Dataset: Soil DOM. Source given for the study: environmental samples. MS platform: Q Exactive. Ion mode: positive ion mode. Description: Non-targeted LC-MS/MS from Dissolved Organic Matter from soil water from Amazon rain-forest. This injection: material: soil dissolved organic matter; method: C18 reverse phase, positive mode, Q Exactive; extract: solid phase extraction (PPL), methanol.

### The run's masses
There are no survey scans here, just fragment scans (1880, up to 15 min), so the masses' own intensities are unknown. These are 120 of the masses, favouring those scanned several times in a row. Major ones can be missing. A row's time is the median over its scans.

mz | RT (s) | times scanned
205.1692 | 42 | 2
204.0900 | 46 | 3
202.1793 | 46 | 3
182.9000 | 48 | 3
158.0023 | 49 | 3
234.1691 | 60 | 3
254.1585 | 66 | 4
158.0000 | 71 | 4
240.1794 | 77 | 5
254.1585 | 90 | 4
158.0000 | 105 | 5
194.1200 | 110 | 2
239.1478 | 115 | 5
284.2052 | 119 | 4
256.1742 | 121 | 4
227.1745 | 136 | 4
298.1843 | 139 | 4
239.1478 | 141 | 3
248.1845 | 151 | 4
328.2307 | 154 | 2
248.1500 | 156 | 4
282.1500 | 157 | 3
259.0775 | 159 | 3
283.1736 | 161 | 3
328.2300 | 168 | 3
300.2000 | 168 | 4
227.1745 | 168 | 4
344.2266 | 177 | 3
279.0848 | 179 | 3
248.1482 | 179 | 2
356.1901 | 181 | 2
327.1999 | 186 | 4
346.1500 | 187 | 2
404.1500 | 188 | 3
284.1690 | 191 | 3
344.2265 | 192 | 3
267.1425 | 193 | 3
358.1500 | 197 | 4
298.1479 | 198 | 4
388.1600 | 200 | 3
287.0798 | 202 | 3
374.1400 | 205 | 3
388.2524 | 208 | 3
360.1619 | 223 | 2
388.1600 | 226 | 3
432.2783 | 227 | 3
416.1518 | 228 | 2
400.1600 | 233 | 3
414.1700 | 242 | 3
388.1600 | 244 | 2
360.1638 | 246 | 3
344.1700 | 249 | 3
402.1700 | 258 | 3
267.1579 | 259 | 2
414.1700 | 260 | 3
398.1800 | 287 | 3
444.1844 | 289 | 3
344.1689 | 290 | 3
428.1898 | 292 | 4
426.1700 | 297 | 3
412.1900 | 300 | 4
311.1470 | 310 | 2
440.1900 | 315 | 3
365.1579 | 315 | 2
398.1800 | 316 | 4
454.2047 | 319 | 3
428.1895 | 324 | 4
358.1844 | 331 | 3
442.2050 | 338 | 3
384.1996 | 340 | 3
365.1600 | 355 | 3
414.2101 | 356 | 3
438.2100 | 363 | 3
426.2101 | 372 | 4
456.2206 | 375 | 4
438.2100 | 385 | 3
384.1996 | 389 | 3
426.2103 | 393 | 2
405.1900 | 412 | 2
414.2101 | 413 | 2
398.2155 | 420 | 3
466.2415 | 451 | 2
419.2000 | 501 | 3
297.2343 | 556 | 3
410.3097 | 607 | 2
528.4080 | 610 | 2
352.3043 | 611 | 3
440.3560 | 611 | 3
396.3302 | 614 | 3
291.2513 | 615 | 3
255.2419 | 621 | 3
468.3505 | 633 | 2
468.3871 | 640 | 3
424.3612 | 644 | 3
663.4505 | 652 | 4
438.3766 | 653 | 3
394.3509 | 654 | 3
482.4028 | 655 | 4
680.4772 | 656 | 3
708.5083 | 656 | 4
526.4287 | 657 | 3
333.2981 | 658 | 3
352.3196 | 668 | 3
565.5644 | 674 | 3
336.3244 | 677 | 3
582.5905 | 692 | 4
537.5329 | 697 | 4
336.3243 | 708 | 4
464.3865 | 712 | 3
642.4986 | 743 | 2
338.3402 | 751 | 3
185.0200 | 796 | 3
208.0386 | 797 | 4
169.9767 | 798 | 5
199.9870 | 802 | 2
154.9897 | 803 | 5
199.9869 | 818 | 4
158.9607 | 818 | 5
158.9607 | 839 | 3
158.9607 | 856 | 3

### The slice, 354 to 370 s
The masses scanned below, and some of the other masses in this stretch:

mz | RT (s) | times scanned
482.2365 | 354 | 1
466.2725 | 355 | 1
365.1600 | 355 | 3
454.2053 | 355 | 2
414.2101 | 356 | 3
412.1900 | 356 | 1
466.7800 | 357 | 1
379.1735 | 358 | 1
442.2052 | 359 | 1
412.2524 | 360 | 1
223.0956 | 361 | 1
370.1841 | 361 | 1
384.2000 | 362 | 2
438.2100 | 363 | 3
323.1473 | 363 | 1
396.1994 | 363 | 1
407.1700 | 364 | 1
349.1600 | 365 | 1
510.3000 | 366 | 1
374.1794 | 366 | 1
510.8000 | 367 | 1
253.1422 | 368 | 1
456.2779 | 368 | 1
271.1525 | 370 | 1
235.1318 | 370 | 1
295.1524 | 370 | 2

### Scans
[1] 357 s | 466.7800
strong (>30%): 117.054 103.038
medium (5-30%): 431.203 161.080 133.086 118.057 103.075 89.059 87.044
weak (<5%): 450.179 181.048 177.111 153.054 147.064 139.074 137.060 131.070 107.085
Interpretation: Fragments with one fitting formula: 161.080 C7H13O4+, 133.086 C6H13O3+, 117.054 C5H9O3+, 103.075 C5H11O2+, 103.038 C4H7O3+, 89.059 C4H9O2+, 87.044 C4H7O2+. Formula: undetermined. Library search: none.

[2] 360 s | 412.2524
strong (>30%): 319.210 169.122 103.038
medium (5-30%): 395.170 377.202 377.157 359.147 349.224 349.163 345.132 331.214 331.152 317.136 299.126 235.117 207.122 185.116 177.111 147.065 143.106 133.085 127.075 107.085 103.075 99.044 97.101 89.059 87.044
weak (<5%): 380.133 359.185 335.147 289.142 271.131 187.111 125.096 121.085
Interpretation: Ion C18H38NO9+, likely [M+NH4]+ of C18H34O9; structure open. Confidence 0.95.
Fragment ions:
  87.044: C4H7O2+
  89.059: C4H9O2+
  97.101: C7H13+
  99.044: C5H7O2+
  103.038: C4H7O3+
  103.075: C5H11O2+
  107.085: C8H11+
  121.085: C5H13O3+
  125.096: C8H13O+
  127.075: C7H11O2+
  133.085: C6H13O3+
  143.106: C8H15O2+
  147.065: C6H11O4+
  169.122: C10H17O2+
  177.111: C8H17O4+
  185.116: C10H17O3+
  187.111: C13H15O+
  207.122: C9H19O5+
  235.117: C10H19O6+
  319.210: C16H31O6+ loss of C2H7NO3

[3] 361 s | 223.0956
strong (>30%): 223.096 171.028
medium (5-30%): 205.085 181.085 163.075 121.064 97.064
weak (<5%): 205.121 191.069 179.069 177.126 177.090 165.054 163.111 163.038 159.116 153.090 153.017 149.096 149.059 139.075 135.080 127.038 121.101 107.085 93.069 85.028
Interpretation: Ion C12H15O4+, likely [M+H]+ of C12H14O4; structure open. Much of the strong signal is not assigned to this ion.

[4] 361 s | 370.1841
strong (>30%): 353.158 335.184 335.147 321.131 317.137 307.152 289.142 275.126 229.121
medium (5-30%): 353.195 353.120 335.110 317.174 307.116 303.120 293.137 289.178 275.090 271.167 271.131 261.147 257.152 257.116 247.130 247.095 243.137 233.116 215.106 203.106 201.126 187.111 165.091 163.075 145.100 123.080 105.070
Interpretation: Ion C18H28NO7+, likely [M+NH4]+ of C18H24O7; structure open. Confidence 0.96.
Fragment ions:
  105.070: C8H9+
  123.080: C8H11O+
  145.100: C11H13+
  163.075: C10H11O2+
  165.091: C10H13O2+
  187.111: C13H15O+
  201.126: C14H17O+
  203.106: C13H15O2+
  229.121: C15H17O2+
  233.116: C14H17O3+
  243.137: C16H19O2+
  257.116: C16H17O3+
  257.152: C17H21O2+
  261.147: C16H21O3+
  275.090: C15H15O5+
  275.126: C16H19O4+
  289.142: C17H21O4+
  293.137: C16H21O5+ loss of C2H7NO2
  303.120: C17H19O5+
  307.116: C16H19O6+
  307.152: C17H23O5+ loss of CH5NO2
  317.137: C18H21O5+ loss of 2 H2O + NH3
  321.131: C17H21O6+
  335.147: C18H23O6+ loss of H2O + NH3
  353.158: C18H25O7+ loss of NH3

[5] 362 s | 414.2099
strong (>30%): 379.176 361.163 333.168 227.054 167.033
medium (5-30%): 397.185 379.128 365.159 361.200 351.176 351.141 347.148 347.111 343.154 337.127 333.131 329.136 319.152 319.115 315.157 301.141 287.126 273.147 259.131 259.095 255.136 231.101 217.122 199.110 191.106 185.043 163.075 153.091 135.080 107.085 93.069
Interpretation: Ion C20H32NO8+, likely [M+NH4]+ of C20H28O8; structure open. Confidence 0.93.
Fragment ions:
  93.069: C7H9+
  107.085: C8H11+
  135.080: C9H11O+
  153.091: C9H13O2+
  163.075: C10H11O2+
  167.033: C8H7O4+
  185.043: C8H9O5+
  191.106: C12H15O2+
  199.110: C14H15O+
  217.122: C14H17O2+
  227.054: C10H11O6+
  255.136: C17H19O2+
  273.147: C17H21O3+
  287.126: C17H19O4+
  315.157: C19H23O4+
  319.115: C17H19O6+
  319.152: C18H23O5+
  329.136: C19H21O5+
  333.131: C18H21O6+
  333.168: C19H25O5+
  337.127: C17H21O7+
  343.154: C20H23O5+
  347.148: C19H23O6+
  351.141: C18H23O7+
  361.163: C20H25O6+ loss of 2 H2O + NH3
  365.159: C19H25O7+
  397.185: C20H29O8+ loss of NH3

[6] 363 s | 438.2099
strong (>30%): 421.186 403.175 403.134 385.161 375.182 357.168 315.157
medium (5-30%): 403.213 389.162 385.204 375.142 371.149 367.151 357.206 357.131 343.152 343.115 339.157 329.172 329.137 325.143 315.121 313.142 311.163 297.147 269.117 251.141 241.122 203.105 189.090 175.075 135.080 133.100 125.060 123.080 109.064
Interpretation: Ion C22H32NO8+, likely [M+NH4]+ of C22H28O8; structure open. Confidence 0.94.
Fragment ions:
  109.064: C7H9O+
  123.080: C8H11O+
  125.060: C7H9O2+
  133.100: C10H13+
  135.080: C9H11O+
  175.075: C11H11O2+
  189.090: C12H13O2+
  203.105: C13H15O2+
  241.122: C16H17O2+
  297.147: C19H21O3+
  311.163: C20H23O3+
  313.142: C19H21O4+
  315.157: C19H23O4+
  325.143: C20H21O4+
  329.137: C19H21O5+
  339.157: C21H23O4+
  343.115: C19H19O6+
  343.152: C20H23O5+
  357.131: C20H21O6+
  357.168: C21H25O5+
  375.142: C20H23O7+
  403.175: C22H27O7+ loss of H2O + NH3

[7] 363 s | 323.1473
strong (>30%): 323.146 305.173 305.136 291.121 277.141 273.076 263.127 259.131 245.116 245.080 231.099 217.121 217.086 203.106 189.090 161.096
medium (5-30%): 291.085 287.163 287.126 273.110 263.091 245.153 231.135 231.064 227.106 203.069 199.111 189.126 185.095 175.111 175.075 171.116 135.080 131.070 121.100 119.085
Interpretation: Ion C17H23O6+, likely [M+H]+ of C17H22O6; structure open. Confidence 0.87.
Fragment ions:
  119.085: C9H11+
  121.100: C9H13+
  131.070: C6H11O3+
  135.080: C9H11O+
  161.096: C11H13O+
  171.116: C13H15+
  175.075: C11H11O2+
  175.111: C12H15O+
  185.095: C13H13O+
  189.090: C12H13O2+
  189.126: C13H17O+
  199.111: C14H15O+
  203.069: C12H11O3+
  203.106: C13H15O2+
  217.086: C13H13O3+
  217.121: C14H17O2+
  227.106: C15H15O2+
  245.080: C14H13O4+
  245.116: C15H17O3+ loss of C2H6O3
  245.153: C16H21O2+ loss of CH2O4
  259.131: C16H19O3+ loss of CH2O2 + H2O
  263.091: C14H15O5+ loss of C3H8O
  263.127: C15H19O4+ loss of C2H4O2
  277.141: C16H21O4+ loss of CH2O2
  287.126: C17H19O4+ loss of 2 H2O
  291.121: C16H19O5+ loss of CH4O
  323.146: C17H23O6+ (precursor)

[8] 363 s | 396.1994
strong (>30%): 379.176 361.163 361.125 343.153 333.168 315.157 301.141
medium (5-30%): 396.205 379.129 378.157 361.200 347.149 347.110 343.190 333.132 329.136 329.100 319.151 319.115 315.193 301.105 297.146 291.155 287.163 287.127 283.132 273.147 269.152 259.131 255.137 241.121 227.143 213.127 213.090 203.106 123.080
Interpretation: Ion C20H30NO7+, likely [M+NH4]+ of C20H26O7; structure open. Confidence 0.95.
Fragment ions:
  123.080: C8H11O+
  203.106: C13H15O2+
  213.090: C14H13O2+
  213.127: C15H17O+
  227.143: C16H19O+
  255.137: C17H19O2+
  259.131: C16H19O3+
  269.152: C18H21O2+
  273.147: C17H21O3+
  283.132: C18H19O3+
  287.127: C17H19O4+
  287.163: C18H23O3+
  297.146: C19H21O3+
  301.105: C17H17O5+
  315.157: C19H23O4+
  329.136: C19H21O5+
  333.132: C18H21O6+
  333.168: C19H25O5+ loss of CH5NO2
  343.153: C20H23O5+ loss of 2 H2O + NH3
  347.149: C19H23O6+
  361.163: C20H25O6+ loss of H2O + NH3

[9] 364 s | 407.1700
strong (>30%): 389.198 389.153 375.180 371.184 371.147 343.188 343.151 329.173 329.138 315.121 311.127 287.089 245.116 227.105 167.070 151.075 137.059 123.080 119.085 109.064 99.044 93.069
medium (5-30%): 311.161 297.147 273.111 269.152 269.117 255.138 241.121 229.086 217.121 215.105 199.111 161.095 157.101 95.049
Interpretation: Fragments with one fitting formula: 167.070 C9H11O3+, 157.101 C12H13+, 151.075 C9H11O2+, 123.080 C8H11O+, 119.085 C9H11+, 109.064 C7H9O+, 99.044 C5H7O2+, 95.049 C6H7O+, 93.069 C7H9+. Formula: undetermined. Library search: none.

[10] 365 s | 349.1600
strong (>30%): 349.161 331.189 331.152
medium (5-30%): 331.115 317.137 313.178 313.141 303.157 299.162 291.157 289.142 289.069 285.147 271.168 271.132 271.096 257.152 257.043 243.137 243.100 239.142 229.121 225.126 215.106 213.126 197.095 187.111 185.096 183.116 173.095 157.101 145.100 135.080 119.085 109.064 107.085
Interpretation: Probably not a sample metabolite as such: calcium adduct ion, CaC14H31NO4S+. Confidence 0.60.

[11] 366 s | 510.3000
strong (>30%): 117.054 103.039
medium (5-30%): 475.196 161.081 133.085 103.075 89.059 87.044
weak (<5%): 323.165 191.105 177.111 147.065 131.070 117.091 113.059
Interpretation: Fragments with one fitting formula: 161.081 C7H13O4+, 133.085 C6H13O3+, 117.054 C5H9O3+, 103.075 C5H11O2+, 103.039 C4H7O3+, 89.059 C4H9O2+, 87.044 C4H7O2+. Formula: undetermined. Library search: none.

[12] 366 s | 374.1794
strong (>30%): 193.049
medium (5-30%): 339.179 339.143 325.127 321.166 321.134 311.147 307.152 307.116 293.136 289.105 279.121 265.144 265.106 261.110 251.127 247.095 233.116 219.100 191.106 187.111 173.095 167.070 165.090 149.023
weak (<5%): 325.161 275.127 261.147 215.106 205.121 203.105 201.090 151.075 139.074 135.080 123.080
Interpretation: Tentative composition C17H28NO8+. This scan alone may not settle the call. Confidence 0.71.
Fragment ions:
  123.080: C8H11O+
  135.080: C9H11O+
  139.074: C8H11O2+
  149.023: C8H5O3+
  151.075: C9H11O2+
  165.090: C10H13O2+
  167.070: C9H11O3+
  173.095: C12H13O+
  187.111: C13H15O+
  191.106: C12H15O2+
  193.049: C10H9O4+
  201.090: C13H13O2+
  203.105: C13H15O2+
  205.121: C13H17O2+
  215.106: C14H15O2+
  233.116: C14H17O3+
  247.095: C14H15O4+
  251.127: C14H19O4+
  261.110: C15H17O4+
  261.147: C16H21O3+
  265.106: C14H17O5+
  275.127: C16H19O4+
  279.121: C15H19O5+
  289.105: C16H17O5+
  293.136: C16H21O5+
  307.116: C16H19O6+
  311.147: C16H23O6+ loss of CH5NO2
  325.127: C16H21O7+
  339.143: C17H23O7+ loss of H2O + NH3

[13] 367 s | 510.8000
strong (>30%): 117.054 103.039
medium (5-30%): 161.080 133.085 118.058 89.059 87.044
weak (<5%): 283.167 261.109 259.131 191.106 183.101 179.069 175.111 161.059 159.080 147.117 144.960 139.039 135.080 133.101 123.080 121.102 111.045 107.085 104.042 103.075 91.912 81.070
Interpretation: Fragments with one fitting formula: 161.080 C7H13O4+, 133.085 C6H13O3+, 117.054 C5H9O3+, 103.039 C4H7O3+, 89.059 C4H9O2+, 87.044 C4H7O2+. Formula: undetermined. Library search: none.

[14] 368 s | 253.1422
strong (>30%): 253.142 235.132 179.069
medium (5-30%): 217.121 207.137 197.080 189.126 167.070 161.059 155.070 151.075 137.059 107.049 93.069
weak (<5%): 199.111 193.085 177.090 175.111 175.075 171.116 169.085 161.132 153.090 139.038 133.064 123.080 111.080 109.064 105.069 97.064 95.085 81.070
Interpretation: Composition C14H21O4+; not identified further. Confidence 1.00.
Fragment ions:
  93.069: C7H9+
  107.049: C7H7O+
  109.064: C7H9O+
  123.080: C8H11O+
  133.064: C9H9O+
  137.059: C8H9O2+
  151.075: C9H11O2+
  155.070: C8H11O3+ loss of C6H10O
  167.070: C9H11O3+ loss of C5H10O
  175.111: C12H15O+ loss of C2H6O3
  179.069: C10H11O3+ loss of C4H10O
  189.126: C13H17O+ loss of CH2O2 + H2O
  197.080: C10H13O4+ loss of C4H8
  207.137: C13H19O2+ loss of CH2O2
  217.121: C14H17O2+ loss of 2 H2O
  235.132: C14H19O3+ loss of H2O
  253.142: C14H21O4+ (precursor)

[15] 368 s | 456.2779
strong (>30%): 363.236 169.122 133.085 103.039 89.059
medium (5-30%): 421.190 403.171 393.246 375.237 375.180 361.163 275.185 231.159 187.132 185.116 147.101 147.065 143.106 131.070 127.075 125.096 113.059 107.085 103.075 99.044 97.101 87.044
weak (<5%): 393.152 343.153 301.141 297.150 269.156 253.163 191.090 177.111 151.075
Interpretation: Ion C20H42NO10+, likely [M+NH4]+ of C20H38O10; structure open. Confidence 0.97. Class: Carboxylic acids and derivatives.
Fragment ions:
  87.044: C4H7O2+
  89.059: C4H9O2+
  97.101: C7H13+
  99.044: C5H7O2+
  103.039: C4H7O3+
  103.075: C5H11O2+
  107.085: C8H11+
  113.059: C6H9O2+
  125.096: C8H13O+
  127.075: C7H11O2+
  131.070: C6H11O3+
  133.085: C6H13O3+
  143.106: C8H15O2+
  147.065: C6H11O4+
  147.101: C7H15O3+
  169.122: C10H17O2+
  177.111: C8H17O4+
  185.116: C10H17O3+
  187.132: C10H19O3+
  191.090: C8H15O5+
  231.159: C12H23O4+
  253.163: C11H25O6+
  275.185: C14H27O5+
  363.236: C18H35O7+ loss of C2H7NO3
  375.237: C19H35O7+
  393.246: C19H37O8+ loss of CH5NO2

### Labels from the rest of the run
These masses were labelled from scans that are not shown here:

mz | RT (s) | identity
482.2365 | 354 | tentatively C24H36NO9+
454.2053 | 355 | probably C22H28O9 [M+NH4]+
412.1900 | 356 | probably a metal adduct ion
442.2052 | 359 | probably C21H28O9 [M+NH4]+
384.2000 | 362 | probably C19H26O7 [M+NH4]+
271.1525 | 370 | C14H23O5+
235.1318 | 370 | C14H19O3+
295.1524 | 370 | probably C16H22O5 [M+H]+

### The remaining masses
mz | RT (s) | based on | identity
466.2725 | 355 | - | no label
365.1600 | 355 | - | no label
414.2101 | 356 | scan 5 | probably C20H28O8 [M+NH4]+
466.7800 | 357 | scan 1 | no label
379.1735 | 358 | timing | probably [M+H-H2O]+ of the molecule that gives 414.2101 (C20H28O8)
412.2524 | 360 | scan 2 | probably C18H34O9 [M+NH4]+, in a PEG-type series, so probably a contaminant
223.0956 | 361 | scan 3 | probably C12H14O4 [M+H]+ (the spectrum may be mixed)
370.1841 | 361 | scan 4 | probably C18H24O7 [M+NH4]+
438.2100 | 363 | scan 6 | probably C22H28O8 [M+NH4]+
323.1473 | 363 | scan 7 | probably C17H22O6 [M+H]+
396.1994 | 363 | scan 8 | probably C20H26O7 [M+NH4]+
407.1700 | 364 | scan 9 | no label
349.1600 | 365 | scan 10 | probably a calcium adduct ion
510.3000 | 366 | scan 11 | no label
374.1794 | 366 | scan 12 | tentatively C17H28NO8+
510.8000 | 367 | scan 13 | no label
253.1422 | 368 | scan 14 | C14H21O4+
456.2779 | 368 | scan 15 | probably C20H38O10 [M+NH4]+, in a PEG-type series, so probably a contaminant

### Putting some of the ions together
- At 356 s, 2 masses probably come from one molecule, C20H28O8: 414.2101 [M+NH4]+ and 379.1735 [M+H-H2O]+.